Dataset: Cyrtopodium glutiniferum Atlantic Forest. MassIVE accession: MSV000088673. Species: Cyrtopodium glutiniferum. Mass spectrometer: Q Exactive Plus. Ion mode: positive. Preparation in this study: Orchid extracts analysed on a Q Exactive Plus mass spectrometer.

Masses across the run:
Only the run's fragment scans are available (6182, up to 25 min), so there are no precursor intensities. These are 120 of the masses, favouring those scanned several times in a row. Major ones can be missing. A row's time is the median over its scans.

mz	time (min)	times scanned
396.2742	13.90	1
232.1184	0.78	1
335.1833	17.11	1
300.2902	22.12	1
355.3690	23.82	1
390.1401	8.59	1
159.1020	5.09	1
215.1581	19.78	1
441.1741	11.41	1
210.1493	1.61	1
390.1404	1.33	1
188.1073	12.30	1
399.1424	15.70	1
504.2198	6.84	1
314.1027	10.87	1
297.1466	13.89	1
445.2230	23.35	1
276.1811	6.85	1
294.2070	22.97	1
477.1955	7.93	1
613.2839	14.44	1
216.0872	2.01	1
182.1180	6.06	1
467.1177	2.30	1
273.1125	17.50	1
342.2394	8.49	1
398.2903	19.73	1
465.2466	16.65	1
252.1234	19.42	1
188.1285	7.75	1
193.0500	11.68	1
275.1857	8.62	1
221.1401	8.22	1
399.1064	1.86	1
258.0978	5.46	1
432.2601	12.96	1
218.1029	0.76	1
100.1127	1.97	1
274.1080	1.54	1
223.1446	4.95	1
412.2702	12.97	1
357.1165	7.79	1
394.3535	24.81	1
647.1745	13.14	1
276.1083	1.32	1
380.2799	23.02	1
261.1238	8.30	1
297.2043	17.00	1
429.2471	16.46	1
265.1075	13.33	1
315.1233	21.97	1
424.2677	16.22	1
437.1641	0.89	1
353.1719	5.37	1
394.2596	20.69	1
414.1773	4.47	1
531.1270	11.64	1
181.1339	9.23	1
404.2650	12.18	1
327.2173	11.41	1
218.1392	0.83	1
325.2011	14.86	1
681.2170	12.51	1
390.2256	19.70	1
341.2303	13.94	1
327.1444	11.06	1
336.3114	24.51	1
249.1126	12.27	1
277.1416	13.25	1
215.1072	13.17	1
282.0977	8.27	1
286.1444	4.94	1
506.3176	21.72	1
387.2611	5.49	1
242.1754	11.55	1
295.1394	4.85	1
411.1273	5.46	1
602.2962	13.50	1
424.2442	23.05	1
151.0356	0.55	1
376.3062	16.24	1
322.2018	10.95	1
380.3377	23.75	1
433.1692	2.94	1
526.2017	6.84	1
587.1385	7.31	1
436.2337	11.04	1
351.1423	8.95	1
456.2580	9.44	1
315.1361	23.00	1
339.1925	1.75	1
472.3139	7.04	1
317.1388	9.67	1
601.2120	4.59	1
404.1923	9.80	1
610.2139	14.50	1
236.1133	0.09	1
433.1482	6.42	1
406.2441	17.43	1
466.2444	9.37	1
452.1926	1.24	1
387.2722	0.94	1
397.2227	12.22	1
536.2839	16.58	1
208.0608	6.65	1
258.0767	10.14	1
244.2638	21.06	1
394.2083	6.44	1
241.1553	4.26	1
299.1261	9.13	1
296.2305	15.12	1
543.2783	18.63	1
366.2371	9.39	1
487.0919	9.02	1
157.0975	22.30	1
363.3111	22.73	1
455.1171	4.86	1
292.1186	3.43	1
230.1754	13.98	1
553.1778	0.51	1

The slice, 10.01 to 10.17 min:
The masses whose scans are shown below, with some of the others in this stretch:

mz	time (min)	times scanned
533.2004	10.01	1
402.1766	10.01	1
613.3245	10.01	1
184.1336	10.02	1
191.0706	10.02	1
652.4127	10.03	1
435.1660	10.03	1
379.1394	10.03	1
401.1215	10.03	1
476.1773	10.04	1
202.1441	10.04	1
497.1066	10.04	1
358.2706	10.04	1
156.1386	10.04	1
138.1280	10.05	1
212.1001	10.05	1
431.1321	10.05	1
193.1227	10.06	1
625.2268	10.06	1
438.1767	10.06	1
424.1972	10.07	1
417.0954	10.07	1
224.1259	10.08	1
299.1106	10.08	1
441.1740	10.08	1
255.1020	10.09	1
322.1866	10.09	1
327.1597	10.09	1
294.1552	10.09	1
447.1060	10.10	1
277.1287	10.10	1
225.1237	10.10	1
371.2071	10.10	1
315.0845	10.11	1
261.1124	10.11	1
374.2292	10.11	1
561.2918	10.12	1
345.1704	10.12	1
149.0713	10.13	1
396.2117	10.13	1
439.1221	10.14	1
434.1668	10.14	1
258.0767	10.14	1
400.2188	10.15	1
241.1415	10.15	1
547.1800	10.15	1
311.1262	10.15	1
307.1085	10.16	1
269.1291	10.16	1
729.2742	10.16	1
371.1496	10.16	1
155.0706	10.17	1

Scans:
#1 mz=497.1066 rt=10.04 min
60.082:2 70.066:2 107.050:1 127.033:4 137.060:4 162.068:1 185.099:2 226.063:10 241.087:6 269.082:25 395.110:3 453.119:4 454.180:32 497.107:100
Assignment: Likely formula C20H26O12 ([M+K]+, ion C20H26KO12+). Likely class: Organooxygen compounds. This ion alone may not settle the call.
Assigned peaks: m/z 107.050 C7H7O+; m/z 137.060 C8H9O2+; m/z 226.063 C14H10O3+•; m/z 241.087 C15H13O3+; m/z 269.082 C16H13O4+; m/z 453.119 C19H26KO10+ (loss of CO2); m/z 497.107 C20H26KO12+ (precursor)

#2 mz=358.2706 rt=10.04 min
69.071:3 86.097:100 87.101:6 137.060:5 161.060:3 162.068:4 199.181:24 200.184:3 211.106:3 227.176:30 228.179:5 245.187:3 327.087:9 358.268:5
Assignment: Likely formula C18H35N3O4 ([M+H]+, ion C18H36N3O4+).
Ranked candidates for C18H35N3O4 [M+H]+: Leu-leu-leu, CC(C)CC(N)C(=O)NC(CC(C)C)C(=O)NC(CC(C)C)C(=O)O (15%); Ile-Ile-Ile, CCC(C)C(N)C(=O)NC(C(=O)NC(C(=O)O)C(C)CC)C(C)CC (4%); none of these (81%)
Assigned peaks: m/z 86.097 C5H12N+; m/z 137.060 C8H9O2+; m/z 199.181 C11H23N2O+; m/z 227.176 C12H23N2O2+; m/z 358.268 C18H36N3O4+ (precursor)

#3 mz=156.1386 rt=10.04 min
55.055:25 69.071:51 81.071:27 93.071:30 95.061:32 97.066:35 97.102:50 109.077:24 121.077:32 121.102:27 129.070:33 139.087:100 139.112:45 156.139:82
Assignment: Composition C9H18NO+; not identified further.
Assigned peaks: m/z 55.055 C4H7+; m/z 69.071 C5H9+ (loss of C4H9NO); m/z 81.071 C6H9+ (loss of C3H9NO); m/z 93.071 C7H9+; m/z 97.066 C6H9O+ (loss of C3H9N); m/z 97.102 C7H13+ (loss of C2H5NO); m/z 121.102 C9H13+ (loss of H2O + NH3); m/z 139.112 C9H15O+ (loss of NH3); m/z 156.139 C9H18NO+ (precursor)

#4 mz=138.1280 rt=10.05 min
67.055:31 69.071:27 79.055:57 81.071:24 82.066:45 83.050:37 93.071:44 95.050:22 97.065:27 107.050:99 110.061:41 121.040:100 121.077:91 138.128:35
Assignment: Ion formula probably C9H16N+. Much of the strong signal is not assigned to this ion.

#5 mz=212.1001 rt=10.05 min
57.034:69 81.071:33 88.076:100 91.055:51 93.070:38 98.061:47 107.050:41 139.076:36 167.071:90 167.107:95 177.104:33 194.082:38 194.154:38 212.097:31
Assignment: Small ions: 98.061 C5H8NO+, 88.076 C4H10NO+.

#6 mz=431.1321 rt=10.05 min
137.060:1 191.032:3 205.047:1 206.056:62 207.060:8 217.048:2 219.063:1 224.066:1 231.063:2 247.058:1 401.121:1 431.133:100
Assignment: Likely formula C20H24O9 ([M+Na]+, ion C20H24NaO9+).
Ranked candidates for C20H24O9 [M+Na]+: COc1cc(C(=O)C(CO)Oc2c(OC)cc(CO)cc2OC)cc(OC)c1O (in silico) (14%); none of these (86%)
Assigned peaks: m/z 191.032 C8H8NaO4+; m/z 206.056 C9H11NaO4+•; m/z 431.133 C20H24NaO9+ (precursor)

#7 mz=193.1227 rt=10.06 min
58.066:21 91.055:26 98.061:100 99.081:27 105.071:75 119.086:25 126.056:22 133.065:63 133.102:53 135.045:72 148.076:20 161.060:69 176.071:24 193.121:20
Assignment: Mass differences fit C2H4O2 to 133.102. Small ions: 133.102 C10H13+, 119.086 C9H11+, 105.071 C8H9+, 99.081 C6H11O+, 91.055 C7H7+. Possible markers: 91.055 (benzyl or tropylium).

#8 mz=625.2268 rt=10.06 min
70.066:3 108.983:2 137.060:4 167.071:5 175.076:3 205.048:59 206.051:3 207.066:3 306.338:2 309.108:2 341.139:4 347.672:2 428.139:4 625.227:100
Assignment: Likely formula C31H38O12 ([M+Na]+, ion C31H38NaO12+).
Assigned peaks: m/z 137.060 C8H9O2+; m/z 167.071 C9H11O3+; m/z 175.076 C11H11O2+; m/z 205.048 C9H10NaO4+; m/z 207.066 C11H11O4+; m/z 341.139 C18H22NaO5+; m/z 625.227 C31H38NaO12+ (precursor)

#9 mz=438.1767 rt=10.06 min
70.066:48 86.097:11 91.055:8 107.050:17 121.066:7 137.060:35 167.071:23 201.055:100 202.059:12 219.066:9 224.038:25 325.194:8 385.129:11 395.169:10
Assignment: Composition C21H28NO9+; not identified further.
Assigned peaks: m/z 91.055 C7H7+; m/z 107.050 C7H7O+; m/z 121.066 C8H9O+; m/z 137.060 C8H9O2+; m/z 167.071 C9H11O3+; m/z 201.055 C12H9O3+; m/z 219.066 C12H11O4+; m/z 385.129 C21H21O7+ (loss of 2 H2O + NH3)

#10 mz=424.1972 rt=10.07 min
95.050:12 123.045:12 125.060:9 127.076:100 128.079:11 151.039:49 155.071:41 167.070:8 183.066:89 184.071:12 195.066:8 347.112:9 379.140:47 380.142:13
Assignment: Mass differences fit C2H7N to 379.140. Small ions: 155.071 C8H11O3+, 151.039 C8H7O3+, 127.076 C7H11O2+, 125.060 C7H9O2+, 123.045 C7H7O2+, 95.050 C6H7O+.

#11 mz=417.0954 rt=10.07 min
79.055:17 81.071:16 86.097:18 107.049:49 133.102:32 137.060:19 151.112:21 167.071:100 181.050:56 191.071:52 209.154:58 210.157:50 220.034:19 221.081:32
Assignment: Small ions: 151.112 C10H15O+, 133.102 C10H13+, 107.049 C7H7O+, 86.097 C5H12N+, 81.071 C6H9+, 79.055 C6H7+. Possible markers: 86.097 (leucine or isoleucine immonium).

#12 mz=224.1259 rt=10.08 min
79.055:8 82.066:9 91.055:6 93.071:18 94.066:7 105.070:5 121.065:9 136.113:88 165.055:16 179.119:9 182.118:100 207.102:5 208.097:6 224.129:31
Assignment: Ion formula probably C12H18NO3+.
Assigned peaks: m/z 79.055 C6H7+; m/z 82.066 C5H8N+; m/z 91.055 C7H7+; m/z 93.071 C7H9+; m/z 94.066 C6H8N+; m/z 105.070 C8H9+; m/z 121.065 C8H9O+; m/z 136.113 C9H14N+ (loss of C3H4O3); m/z 165.055 C9H9O3+ (loss of C3H9N); m/z 182.118 C10H16NO2+ (loss of C2H2O); m/z 207.102 C12H15O3+ (loss of NH3); m/z 208.097 C11H14NO3+ (loss of CH4); m/z 224.129 C12H18NO3+ (precursor)

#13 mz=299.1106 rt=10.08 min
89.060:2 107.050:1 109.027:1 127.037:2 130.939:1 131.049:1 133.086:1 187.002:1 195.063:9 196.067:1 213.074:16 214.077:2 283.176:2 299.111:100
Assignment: [M+Na]+ of C12H20O7; best candidate, uncertain: 3R-[3R-(3R-Hydroxybutyryloxy)-butyryloxy)buteric acid, CC(O)CC(=O)OC(C)CC(=O)OC(C)CC(=O)O.
Ranked candidates for C12H20O7 [M+Na]+: 3R-[3R-(3R-Hydroxybutyryloxy)-butyryloxy)buteric acid, CC(O)CC(=O)OC(C)CC(=O)OC(C)CC(=O)O (68%); none of these (32%)
Assigned peaks: m/z 89.060 C4H9O2+; m/z 107.050 C7H7O+; m/z 109.027 C4H6NaO2+; m/z 127.037 C4H8NaO3+; m/z 131.049 C9H7O+; m/z 133.086 C6H13O3+; m/z 195.063 C8H12NaO4+; m/z 213.074 C8H14NaO5+ (loss of C4H6O2); m/z 299.111 C12H20NaO7+ (precursor)

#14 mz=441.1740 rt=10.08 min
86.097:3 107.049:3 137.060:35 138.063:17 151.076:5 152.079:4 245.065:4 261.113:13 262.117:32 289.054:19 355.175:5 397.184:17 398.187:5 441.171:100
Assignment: Mass differences fit CO2 to 397.184, C3H2O3 to 355.175. Small ions: 107.049 C7H7O+, 86.097 C5H12N+.

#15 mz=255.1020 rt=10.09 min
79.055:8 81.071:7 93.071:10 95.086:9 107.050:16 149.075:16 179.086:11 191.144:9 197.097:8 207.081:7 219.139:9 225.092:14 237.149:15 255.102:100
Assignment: Composition C16H15O3+; not identified further. This scan alone may not settle the call.
Assigned peaks: m/z 79.055 C6H7+; m/z 81.071 C6H9+; m/z 93.071 C7H9+; m/z 107.050 C7H7O+; m/z 179.086 C14H11+ (loss of C2H4O3); m/z 197.097 C14H13O+ (loss of C2H2O2); m/z 207.081 C15H11O+ (loss of CH4O2); m/z 225.092 C15H13O2+ (loss of CH2O); m/z 255.102 C16H15O3+ (precursor)

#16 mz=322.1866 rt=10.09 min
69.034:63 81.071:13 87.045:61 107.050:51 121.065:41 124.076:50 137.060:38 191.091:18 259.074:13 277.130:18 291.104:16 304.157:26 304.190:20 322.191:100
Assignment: Mass differences fit C2H7N to 277.130. Tentative formulas, best first: C14H28NO7+, score 0.60. Assuming C14H28NO7+: fragment formulas: 277.130 C12H21O7+, 137.060 C8H9O2+, 121.065 C8H9O+, 107.050 C7H7O+, 87.045 C4H7O2+, 81.071 C6H9+, 69.034 C4H5O+.

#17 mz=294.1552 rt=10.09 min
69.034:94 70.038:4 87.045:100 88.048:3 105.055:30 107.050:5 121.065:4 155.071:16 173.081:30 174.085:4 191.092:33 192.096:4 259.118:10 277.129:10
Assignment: Comes out with scan 13, and together they fit one molecule, C12H20O7, as [M+Na]+ there and [M+NH4]+ here. Likely 3R-[3R-(3R-Hydroxybutyryloxy)-butyryloxy)buteric acid, CC(O)CC(=O)OC(C)CC(=O)OC(C)CC(=O)O (C12H20O7, [M+NH4]+).
Ranked candidates for C12H20O7 [M+NH4]+: 3R-[3R-(3R-Hydroxybutyryloxy)-butyryloxy)buteric acid, CC(O)CC(=O)OC(C)CC(=O)OC(C)CC(=O)O (71%); 2-[3-(4-hydroxybutanoyloxy)butanoyloxy]butanoic acid, CCC(OC(=O)CC(C)OC(=O)CCCO)C(=O)O (4%); none of these (25%)
Assigned peaks: m/z 69.034 C4H5O+; m/z 87.045 C4H7O2+; m/z 105.055 C4H9O3+; m/z 107.050 C7H7O+; m/z 121.065 C8H9O+; m/z 155.071 C8H11O3+; m/z 173.081 C8H13O4+; m/z 191.092 C8H15O5+; m/z 277.129 C12H21O7+ (loss of NH3)

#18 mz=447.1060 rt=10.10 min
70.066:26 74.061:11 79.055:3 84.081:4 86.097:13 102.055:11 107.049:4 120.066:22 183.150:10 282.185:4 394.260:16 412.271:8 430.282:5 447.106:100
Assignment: Appears at about the same time as scan 6, and the two masses fit one molecule, C20H24O9, as [M+Na]+ there and [M+K]+ here. Without that clue: Small ions: 120.066 C4H10NO3+, 107.049 C7H7O+, 102.055 C4H8NO2+, 86.097 C5H12N+, 84.081 C5H10N+, 79.055 C6H7+, 74.061 C3H8NO+. Possible markers: 86.097 (leucine or isoleucine immonium).

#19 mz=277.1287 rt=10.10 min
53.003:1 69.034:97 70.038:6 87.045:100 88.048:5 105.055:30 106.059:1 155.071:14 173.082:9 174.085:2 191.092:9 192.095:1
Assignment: Elutes with scan 17, and the two masses fit one molecule, C12H20O7, as [M+NH4]+ there and [M+H]+ here. That would make the ion C12H21O7+.
Assigned peaks: m/z 69.034 C4H5O+; m/z 87.045 C4H7O2+; m/z 105.055 C4H9O3+; m/z 155.071 C8H11O3+; m/z 173.082 C8H13O4+; m/z 191.092 C8H15O5+ (loss of C4H6O2)

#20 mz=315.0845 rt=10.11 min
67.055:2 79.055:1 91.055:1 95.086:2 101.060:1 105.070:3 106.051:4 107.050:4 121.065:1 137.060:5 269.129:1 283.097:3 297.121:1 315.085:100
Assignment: Appears at about the same time as scan 17, and the two masses fit one molecule, C12H20O7, as [M+NH4]+ there and [M+K]+ here. [M+K]+ of C12H20O7; best candidate, uncertain: 3R-[3R-(3R-Hydroxybutyryloxy)-butyryloxy)buteric acid, CC(O)CC(=O)OC(C)CC(=O)OC(C)CC(=O)O. This ion alone may not settle the call.
Assigned peaks: m/z 67.055 C5H7+; m/z 79.055 C6H7+; m/z 91.055 C7H7+; m/z 95.086 C7H11+; m/z 101.060 C5H9O2+; m/z 105.070 C8H9+; m/z 107.050 C7H7O+; m/z 121.065 C8H9O+; m/z 137.060 C8H9O2+; m/z 315.085 C12H20KO7+ (precursor)

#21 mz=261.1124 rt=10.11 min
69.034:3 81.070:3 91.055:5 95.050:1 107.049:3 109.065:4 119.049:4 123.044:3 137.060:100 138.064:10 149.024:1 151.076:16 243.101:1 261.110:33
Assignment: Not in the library, but it fragments like Dihydroresveratrol (Oc1ccc(CCc2cc(O)cc(O)c2)cc1) offset by +30.0106 = +CH2O. (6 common, 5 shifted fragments) That gives C15H16O4 ([M+H]+). The formula is firmer than the structure.
Assigned peaks: m/z 69.034 C4H5O+; m/z 81.070 C6H9+; m/z 91.055 C7H7+; m/z 95.050 C6H7O+; m/z 107.049 C7H7O+; m/z 109.065 C7H9O+; m/z 119.049 C8H7O+; m/z 123.044 C7H7O2+; m/z 137.060 C8H9O2+; m/z 151.076 C9H11O2+

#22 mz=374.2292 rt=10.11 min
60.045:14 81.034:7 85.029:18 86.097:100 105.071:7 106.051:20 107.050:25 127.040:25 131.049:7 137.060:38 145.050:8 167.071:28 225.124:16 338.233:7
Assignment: Ion formula probably C17H32N3O6+. This spectrum alone may not be enough to confirm it.
Assigned peaks: m/z 60.045 C2H6NO+; m/z 81.034 C5H5O+; m/z 85.029 C4H5O2+; m/z 86.097 C5H12N+; m/z 105.071 C8H9+; m/z 106.051 C3H8NO3+; m/z 107.050 C7H7O+; m/z 127.040 C6H7O3+; m/z 131.049 C9H7O+; m/z 137.060 C8H9O2+; m/z 145.050 C6H9O4+; m/z 167.071 C9H11O3+; m/z 225.124 C11H17N2O3+

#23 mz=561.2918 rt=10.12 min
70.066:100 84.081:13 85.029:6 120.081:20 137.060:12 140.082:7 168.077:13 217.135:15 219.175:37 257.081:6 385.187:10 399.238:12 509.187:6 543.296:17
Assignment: Small ions: 168.077 C7H10N3O2+, 140.082 C6H10N3O+, 120.081 C8H10N+, 85.029 C4H5O2+, 84.081 C5H10N+, 70.066 C4H8N+. Possible markers: 120.081 (phenylalanine immonium), 70.066 (proline immonium).

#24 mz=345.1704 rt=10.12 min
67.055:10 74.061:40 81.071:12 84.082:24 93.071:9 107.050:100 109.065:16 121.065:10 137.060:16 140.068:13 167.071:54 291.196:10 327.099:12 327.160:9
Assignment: Small ions: 121.065 C8H9O+, 109.065 C7H9O+, 107.050 C7H7O+, 93.071 C7H9+, 84.082 C5H10N+, 81.071 C6H9+, 74.061 C3H8NO+, 67.055 C5H7+. Possible markers: 84.082 (lysine or pipecolate immonium).

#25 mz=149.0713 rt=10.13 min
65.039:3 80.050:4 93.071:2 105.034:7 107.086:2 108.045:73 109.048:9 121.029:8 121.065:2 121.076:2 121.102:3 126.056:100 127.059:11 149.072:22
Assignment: Ion formula probably C8H9N2O+.

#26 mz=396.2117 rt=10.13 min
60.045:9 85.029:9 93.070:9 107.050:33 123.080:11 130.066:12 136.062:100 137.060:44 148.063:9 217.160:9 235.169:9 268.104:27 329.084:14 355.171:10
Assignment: Small ions: 148.063 C6H6N5+, 136.062 C5H6N5+, 130.066 C9H8N+, 107.050 C7H7O+, 93.070 C7H9+, 85.029 C4H5O2+, 60.045 C2H6NO+. Possible markers: 136.062 (protonated adenine).

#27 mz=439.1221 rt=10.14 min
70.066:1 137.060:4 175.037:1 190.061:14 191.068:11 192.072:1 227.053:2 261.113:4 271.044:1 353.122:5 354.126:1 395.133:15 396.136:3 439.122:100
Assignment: Likely formula C18H24O11 ([M+Na]+, ion C18H24NaO11+).
Ranked candidates for C18H24O11 [M+Na]+: COc1cc(C)cc(OC)c1OC1OC(COC(=O)CC(=O)O)C(O)C(O)C1O (in silico) (15%); COc1cc(CCO)ccc1OC1OC(COC(=O)CC(=O)O)C(O)C(O)C1O (in silico) (3%); none of these (82%)
Assigned peaks: m/z 137.060 C8H9O2+; m/z 175.037 C8H8NaO3+; m/z 190.061 C9H11NaO3+•; m/z 191.068 C9H12NaO3+; m/z 261.113 C15H17O4+; m/z 271.044 C9H12NaO8+; m/z 353.122 C15H22NaO8+ (loss of C3H2O3); m/z 395.133 C17H24NaO9+ (loss of CO2); m/z 439.122 C18H24NaO11+ (precursor)

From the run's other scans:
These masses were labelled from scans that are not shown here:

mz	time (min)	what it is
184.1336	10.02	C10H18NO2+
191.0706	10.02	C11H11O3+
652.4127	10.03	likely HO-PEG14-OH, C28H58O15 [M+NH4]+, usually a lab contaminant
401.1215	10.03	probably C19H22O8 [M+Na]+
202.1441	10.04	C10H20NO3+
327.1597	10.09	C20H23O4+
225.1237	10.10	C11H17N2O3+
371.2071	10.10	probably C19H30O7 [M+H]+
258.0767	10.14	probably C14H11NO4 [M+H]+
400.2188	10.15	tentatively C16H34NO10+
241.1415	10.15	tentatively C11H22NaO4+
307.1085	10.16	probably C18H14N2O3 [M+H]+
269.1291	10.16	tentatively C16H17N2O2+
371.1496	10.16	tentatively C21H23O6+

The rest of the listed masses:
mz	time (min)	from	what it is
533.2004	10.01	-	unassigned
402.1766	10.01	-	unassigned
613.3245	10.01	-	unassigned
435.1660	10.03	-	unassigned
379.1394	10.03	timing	probably [M+H]+ of the molecule that gives 401.1215 (C19H22O8)
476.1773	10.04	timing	probably [M+NH4]+ of the molecule that gives 497.1066 (C20H26O12)
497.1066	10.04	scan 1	probably C20H26O12 [M+K]+
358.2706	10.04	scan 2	probably C18H35N3O4 [M+H]+
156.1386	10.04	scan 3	C9H18NO+
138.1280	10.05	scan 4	tentatively C9H16N+ (the spectrum may be mixed)
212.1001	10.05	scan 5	unassigned
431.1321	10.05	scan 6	probably C20H24O9 [M+Na]+
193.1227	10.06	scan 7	unassigned
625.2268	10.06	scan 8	probably C31H38O12 [M+Na]+
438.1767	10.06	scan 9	C21H28NO9+
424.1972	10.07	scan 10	unassigned
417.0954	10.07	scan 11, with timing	probably [M+K]+ of the molecule that gives 401.1215 (C19H22O8)
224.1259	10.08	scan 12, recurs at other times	tentatively C12H18NO3+ (perhaps background, or a peak's tail)
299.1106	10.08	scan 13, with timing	probably [M+Na]+ of the molecule that gives 294.1552 (C12H20O7)
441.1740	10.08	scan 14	unassigned
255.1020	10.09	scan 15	probably C16H15O3+
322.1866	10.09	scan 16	unassigned
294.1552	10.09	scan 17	likely 3R-[3R-(3R-Hydroxybutyryloxy)-butyryloxy)buteric acid, C12H20O7 [M+NH4]+
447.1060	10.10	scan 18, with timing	probably [M+K]+ of the molecule that gives 431.1321 (C20H24O9)
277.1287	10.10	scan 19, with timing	probably [M+H]+ of the molecule that gives 294.1552 (C12H20O7)
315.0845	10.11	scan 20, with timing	probably [M+K]+ of the molecule that gives 294.1552 (C12H20O7)
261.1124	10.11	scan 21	probably C15H16O4 [M+H]+
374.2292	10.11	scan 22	tentatively C17H32N3O6+
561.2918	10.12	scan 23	unassigned
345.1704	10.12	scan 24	unassigned
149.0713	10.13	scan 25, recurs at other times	tentatively C8H9N2O+ (perhaps background, or a peak's tail)
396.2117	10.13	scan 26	unassigned
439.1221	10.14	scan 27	probably C18H24O11 [M+Na]+
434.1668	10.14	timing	probably [M+NH4]+ of the molecule that gives 439.1221 (C18H24O11)
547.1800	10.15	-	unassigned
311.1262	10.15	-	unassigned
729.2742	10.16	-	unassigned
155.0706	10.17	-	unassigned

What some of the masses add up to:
- At 10.03 min, 3 masses probably come from one molecule, C19H22O8: 401.1215 [M+Na]+, 379.1394 [M+H]+ and 417.0954 [M+K]+.
- At 10.04 min, 2 masses probably come from one molecule, C20H26O12: 497.1066 [M+K]+ and 476.1773 [M+NH4]+.
- At 10.05 min, 2 masses probably come from one molecule, C20H24O9: 431.1321 [M+Na]+ and 447.1060 [M+K]+.
- At 10.09 min, 4 masses probably come from one molecule, likely 3R-[3R-(3R-Hydroxybutyryloxy)-butyryloxy)buteric acid (C12H20O7): 294.1552 [M+NH4]+, 277.1287 [M+H]+, 299.1106 [M+Na]+ and 315.0845 [M+K]+.
- At 10.14 min, 2 masses probably come from one molecule, C18H24O11: 439.1221 [M+Na]+ and 434.1668 [M+NH4]+.